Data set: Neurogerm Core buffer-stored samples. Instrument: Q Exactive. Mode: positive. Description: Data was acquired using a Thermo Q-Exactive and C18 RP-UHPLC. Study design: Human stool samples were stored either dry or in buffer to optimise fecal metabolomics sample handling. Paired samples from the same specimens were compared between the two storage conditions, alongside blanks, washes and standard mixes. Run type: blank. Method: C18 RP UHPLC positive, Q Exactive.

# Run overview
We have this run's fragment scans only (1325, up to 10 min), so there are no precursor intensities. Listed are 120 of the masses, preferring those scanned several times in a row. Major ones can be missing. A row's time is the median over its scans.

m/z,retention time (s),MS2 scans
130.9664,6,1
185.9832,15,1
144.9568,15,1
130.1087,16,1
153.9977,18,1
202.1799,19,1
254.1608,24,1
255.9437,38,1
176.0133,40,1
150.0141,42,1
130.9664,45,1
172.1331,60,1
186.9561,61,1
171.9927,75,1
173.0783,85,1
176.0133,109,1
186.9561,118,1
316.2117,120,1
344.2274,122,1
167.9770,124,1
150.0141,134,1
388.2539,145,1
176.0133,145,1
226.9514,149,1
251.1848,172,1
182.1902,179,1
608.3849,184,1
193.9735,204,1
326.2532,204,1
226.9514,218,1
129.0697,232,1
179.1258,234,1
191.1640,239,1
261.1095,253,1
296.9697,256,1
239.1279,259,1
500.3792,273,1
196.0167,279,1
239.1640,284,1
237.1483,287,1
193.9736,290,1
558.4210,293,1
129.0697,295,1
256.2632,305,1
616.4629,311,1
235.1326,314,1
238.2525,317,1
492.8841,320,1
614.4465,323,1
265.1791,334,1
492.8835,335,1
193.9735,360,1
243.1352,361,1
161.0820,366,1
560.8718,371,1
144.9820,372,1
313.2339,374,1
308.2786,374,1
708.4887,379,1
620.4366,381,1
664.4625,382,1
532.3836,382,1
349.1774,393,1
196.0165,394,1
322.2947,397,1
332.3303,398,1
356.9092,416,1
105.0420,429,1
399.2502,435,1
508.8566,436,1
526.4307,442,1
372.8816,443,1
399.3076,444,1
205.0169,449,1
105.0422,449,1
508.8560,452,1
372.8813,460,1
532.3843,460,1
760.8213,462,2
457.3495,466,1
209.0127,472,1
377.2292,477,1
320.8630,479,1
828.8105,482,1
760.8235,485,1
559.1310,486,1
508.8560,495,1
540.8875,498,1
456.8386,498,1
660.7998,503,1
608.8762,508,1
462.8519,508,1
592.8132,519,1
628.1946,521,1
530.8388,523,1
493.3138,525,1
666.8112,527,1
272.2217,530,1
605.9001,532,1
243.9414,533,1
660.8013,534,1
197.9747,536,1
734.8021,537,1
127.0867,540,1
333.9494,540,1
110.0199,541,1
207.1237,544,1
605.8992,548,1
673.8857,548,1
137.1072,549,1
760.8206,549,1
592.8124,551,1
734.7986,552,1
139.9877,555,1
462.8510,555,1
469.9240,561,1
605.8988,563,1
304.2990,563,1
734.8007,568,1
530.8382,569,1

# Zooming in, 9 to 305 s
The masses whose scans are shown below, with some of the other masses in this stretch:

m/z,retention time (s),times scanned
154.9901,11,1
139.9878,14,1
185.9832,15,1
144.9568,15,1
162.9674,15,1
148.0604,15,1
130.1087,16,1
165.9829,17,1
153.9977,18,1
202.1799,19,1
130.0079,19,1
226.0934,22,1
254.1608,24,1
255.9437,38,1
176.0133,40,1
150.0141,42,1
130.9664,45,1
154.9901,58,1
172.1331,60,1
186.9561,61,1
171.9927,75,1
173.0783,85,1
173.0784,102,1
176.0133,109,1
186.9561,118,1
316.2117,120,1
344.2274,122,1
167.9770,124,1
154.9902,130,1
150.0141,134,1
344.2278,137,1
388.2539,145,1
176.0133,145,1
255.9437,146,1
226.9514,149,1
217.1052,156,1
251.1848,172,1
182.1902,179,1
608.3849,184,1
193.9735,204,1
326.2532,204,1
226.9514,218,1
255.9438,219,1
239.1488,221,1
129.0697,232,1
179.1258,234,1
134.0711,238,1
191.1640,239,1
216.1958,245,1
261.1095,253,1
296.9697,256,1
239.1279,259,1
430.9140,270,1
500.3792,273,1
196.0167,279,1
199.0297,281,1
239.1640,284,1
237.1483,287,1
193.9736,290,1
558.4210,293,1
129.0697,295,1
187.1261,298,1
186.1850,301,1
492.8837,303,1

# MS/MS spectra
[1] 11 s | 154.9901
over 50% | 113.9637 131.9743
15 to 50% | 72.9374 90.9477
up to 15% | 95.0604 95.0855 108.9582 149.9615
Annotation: Likely inorganic or metal-containing ion.

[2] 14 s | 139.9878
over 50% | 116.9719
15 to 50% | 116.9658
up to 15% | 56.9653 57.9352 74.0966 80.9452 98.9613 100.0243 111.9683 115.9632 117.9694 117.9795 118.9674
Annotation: Likely inorganic or metal-containing ion.

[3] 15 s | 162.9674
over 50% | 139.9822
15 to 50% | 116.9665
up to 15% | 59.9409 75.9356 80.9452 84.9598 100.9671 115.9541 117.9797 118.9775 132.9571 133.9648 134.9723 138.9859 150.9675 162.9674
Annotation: Likely inorganic or metal-containing ion.

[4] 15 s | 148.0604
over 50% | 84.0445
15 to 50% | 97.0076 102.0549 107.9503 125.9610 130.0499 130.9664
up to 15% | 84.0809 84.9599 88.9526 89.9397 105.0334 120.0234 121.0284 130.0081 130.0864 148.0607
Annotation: [M+H]+ of C5H9NO4, probably glutamic acid, NC(CCC(=O)O)C(=O)O. Likely class: Carboxylic acids and derivatives. This scan alone may not settle the call.
Candidates for C5H9NO4 [M+H]+, with the chance of each: 0.89 glutamic acid, NC(CCC(=O)O)C(=O)O; 0.11 none of these
Peak assignments: 84.0445: C4H6NO+ loss of CH2O2 + H2O; 102.0549: C4H8NO2+ loss of CH2O2; 130.0499: C5H8NO3+ loss of H2O; 148.0607: precursor

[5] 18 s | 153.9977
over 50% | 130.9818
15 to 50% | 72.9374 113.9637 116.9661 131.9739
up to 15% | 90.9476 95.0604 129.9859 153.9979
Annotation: Likely inorganic or metal-containing ion.

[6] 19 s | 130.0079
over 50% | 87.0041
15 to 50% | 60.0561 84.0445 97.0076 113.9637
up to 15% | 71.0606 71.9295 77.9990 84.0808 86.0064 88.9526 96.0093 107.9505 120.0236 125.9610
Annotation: Not annotated.

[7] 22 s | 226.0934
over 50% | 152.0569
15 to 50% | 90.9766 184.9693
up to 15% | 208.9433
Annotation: [M+H]+ of C8H11N5O3; a weak lead is Acyclovir, Nc1nc(O)c2ncn(COCCO)c2n1 or something close to it. Likely class: Imidazopyrimidines.
Candidates for C8H11N5O3 [M+H]+, with the chance of each: 0.42 Acyclovir, Nc1nc(O)c2ncn(COCCO)c2n1; 0.58 none of these
Peak assignments: 152.0569: C5H6N5O+ loss of C3H6O2

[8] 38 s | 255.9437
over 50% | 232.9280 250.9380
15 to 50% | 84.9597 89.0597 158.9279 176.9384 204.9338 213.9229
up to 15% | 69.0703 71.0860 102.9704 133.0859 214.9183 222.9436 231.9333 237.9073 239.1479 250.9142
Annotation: Likely inorganic or metal-containing ion.

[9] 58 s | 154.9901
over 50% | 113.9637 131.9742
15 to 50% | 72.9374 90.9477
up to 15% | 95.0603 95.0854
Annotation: Likely inorganic or metal-containing ion.

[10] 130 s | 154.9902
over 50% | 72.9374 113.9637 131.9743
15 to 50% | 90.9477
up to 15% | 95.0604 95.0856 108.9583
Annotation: Likely inorganic or metal-containing ion.

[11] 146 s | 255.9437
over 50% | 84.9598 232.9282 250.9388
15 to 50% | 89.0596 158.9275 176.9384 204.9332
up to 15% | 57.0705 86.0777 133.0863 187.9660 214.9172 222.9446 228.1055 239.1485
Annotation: Likely inorganic or metal-containing ion.

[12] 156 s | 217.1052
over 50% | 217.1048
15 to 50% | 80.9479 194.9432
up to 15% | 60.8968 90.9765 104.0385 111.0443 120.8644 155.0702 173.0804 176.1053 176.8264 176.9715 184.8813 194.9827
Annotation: No confident match or formula.

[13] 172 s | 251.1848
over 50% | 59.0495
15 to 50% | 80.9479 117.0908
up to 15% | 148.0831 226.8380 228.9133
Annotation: Likely formula C12H26O5 ([M+H]+, ion C12H27O5+). Likely class: Organooxygen compounds. This scan alone may not settle the call.
Candidates for C12H26O5 [M+H]+, with the chance of each: 0.48 Tetrapropylene glycol, CC(O)COC(C)COC(C)COC(C)CO; 0.06 CC(O)COCC(C)OC(C)COCC(C)O; 0.05 1-[2-[2-(2-hydroxypropoxy)propoxy]propoxy]propan-2-ol, CC(O)COCC(C)OCC(C)OCC(C)O; 0.03 3-[3-[3-(3-hydroxypropoxy)propoxy]propoxy]propan-1-ol, OCCCOCCCOCCCOCCCO; 0.38 none of these
Peak assignments: 59.0495: C3H7O+; 117.0908: C6H13O2+

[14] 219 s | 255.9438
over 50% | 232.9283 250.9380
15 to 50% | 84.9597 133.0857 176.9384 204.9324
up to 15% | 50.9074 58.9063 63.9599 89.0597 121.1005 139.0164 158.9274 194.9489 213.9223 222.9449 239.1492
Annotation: Likely inorganic or metal-containing ion.

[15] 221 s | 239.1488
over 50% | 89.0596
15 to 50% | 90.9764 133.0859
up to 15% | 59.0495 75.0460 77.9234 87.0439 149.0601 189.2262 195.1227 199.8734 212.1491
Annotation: Tentatively pentaethylene glycol, OCCOCCOCCOCCOCCO (C10H22O6, [M+H]+). Likely class: Organooxygen compounds.
Candidates for C10H22O6 [M+H]+, with the chance of each: 0.60 pentaethylene glycol, OCCOCCOCCOCCOCCO; 0.40 none of these
Peak assignments: 59.0495: C3H7O+; 87.0439: C4H7O2+; 89.0596: C4H9O2+; 133.0859: C6H13O3+; 195.1227: C8H19O5+ loss of C2H4O

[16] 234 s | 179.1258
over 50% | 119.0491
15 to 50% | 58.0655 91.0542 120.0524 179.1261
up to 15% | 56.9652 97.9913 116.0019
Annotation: Ion formula C11H16NO+; adduct and structure open. The selected precursor is its M+1 isotope peak.

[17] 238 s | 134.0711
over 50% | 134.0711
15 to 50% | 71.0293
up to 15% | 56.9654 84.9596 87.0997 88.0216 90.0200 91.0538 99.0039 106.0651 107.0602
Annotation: Ion formula C7H8N3+; adduct and structure open.

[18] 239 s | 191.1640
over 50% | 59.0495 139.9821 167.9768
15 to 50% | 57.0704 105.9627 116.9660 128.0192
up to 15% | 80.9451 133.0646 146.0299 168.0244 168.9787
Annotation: Likely formula C10H22O3 ([M+H]+, ion C10H23O3+). Some main peaks are unassigned, so the spectrum may be mixed.

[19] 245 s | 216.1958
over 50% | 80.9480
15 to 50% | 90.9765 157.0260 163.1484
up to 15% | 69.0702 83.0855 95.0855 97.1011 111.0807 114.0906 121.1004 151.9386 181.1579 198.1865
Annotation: Ion formula C12H26NO2+; adduct and structure open. Some main peaks are unassigned, so the spectrum may be mixed.

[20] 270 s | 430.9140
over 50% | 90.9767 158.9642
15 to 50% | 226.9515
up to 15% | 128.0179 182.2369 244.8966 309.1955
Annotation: Likely salt cluster ion.

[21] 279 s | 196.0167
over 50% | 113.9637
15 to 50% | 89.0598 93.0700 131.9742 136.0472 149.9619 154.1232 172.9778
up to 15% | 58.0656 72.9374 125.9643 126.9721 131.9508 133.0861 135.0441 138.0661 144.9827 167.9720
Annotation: Likely inorganic or metal-containing ion.

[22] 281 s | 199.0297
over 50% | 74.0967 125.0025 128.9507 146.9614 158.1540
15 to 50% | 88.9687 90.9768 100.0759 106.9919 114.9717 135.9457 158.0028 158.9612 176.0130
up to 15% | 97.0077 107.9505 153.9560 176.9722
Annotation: Unknown.

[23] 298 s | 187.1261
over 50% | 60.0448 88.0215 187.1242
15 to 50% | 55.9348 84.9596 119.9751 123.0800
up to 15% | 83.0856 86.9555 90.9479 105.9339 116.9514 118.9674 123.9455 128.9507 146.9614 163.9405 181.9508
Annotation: Unknown.

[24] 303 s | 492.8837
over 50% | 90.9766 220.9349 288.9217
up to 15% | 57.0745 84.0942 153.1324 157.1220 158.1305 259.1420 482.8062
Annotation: Likely inorganic or metal-containing ion.

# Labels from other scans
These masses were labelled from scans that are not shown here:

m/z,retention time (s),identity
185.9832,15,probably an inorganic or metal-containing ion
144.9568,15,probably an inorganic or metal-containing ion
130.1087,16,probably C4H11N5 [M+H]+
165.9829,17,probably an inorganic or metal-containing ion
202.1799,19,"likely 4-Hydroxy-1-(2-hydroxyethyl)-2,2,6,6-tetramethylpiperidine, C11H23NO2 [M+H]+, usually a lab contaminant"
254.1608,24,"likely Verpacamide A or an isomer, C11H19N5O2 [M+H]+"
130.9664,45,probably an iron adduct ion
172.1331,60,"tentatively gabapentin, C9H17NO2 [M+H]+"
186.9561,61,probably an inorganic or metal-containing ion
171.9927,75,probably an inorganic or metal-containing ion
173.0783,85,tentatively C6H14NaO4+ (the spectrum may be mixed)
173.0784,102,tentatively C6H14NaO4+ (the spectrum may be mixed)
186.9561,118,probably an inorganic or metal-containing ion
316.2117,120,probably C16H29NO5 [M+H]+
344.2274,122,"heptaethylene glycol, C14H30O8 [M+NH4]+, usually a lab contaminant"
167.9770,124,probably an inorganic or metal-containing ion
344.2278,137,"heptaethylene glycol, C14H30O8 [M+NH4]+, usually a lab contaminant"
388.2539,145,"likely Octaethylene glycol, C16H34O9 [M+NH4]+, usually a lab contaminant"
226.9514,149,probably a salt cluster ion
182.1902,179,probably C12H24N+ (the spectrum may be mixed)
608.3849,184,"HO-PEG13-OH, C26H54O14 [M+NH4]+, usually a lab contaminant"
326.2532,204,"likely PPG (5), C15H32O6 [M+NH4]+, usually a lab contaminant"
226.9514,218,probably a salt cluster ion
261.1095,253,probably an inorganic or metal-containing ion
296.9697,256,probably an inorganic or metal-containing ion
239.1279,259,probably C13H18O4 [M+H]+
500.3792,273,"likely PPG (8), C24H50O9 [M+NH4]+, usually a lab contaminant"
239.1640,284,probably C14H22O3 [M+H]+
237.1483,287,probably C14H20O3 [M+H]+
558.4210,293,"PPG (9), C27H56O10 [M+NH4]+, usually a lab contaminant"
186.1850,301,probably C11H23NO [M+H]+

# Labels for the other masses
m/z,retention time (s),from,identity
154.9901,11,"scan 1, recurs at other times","probably an inorganic or metal-containing ion (perhaps background, or a peak's tail)"
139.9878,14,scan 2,probably an inorganic or metal-containing ion
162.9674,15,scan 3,probably an inorganic or metal-containing ion
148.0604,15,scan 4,"likely glutamic acid, C5H9NO4 [M+H]+"
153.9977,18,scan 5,probably an inorganic or metal-containing ion
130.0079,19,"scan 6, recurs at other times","unknown (perhaps background, or a peak's tail)"
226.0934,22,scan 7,"tentatively Acyclovir or an isomer, C8H11N5O3 [M+H]+"
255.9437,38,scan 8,probably an inorganic or metal-containing ion
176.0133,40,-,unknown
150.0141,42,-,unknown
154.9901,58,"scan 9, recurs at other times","probably an inorganic or metal-containing ion (perhaps background, or a peak's tail)"
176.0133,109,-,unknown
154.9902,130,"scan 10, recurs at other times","probably an inorganic or metal-containing ion (perhaps background, or a peak's tail)"
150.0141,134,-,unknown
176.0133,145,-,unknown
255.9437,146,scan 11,probably an inorganic or metal-containing ion
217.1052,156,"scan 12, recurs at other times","unknown (perhaps background, or a peak's tail)"
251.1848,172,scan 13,probably C12H26O5 [M+H]+
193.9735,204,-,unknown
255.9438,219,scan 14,probably an inorganic or metal-containing ion
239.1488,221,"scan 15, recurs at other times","tentatively pentaethylene glycol, C10H22O6 [M+H]+, usually a lab contaminant (perhaps background, or a peak's tail)"
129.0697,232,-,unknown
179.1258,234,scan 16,perhaps an isotope peak of C11H16NO+
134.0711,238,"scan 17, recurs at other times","probably C7H8N3+ (perhaps background, or a peak's tail)"
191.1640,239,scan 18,probably C10H22O3 [M+H]+ (the spectrum may be mixed)
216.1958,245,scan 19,probably C12H26NO2+ (the spectrum may be mixed)
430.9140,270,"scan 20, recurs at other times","probably a salt cluster ion (perhaps background, or a peak's tail)"
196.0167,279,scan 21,probably an inorganic or metal-containing ion
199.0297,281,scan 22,unknown
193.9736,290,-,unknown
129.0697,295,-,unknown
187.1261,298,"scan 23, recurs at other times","unknown (perhaps background, or a peak's tail)"
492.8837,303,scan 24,probably an inorganic or metal-containing ion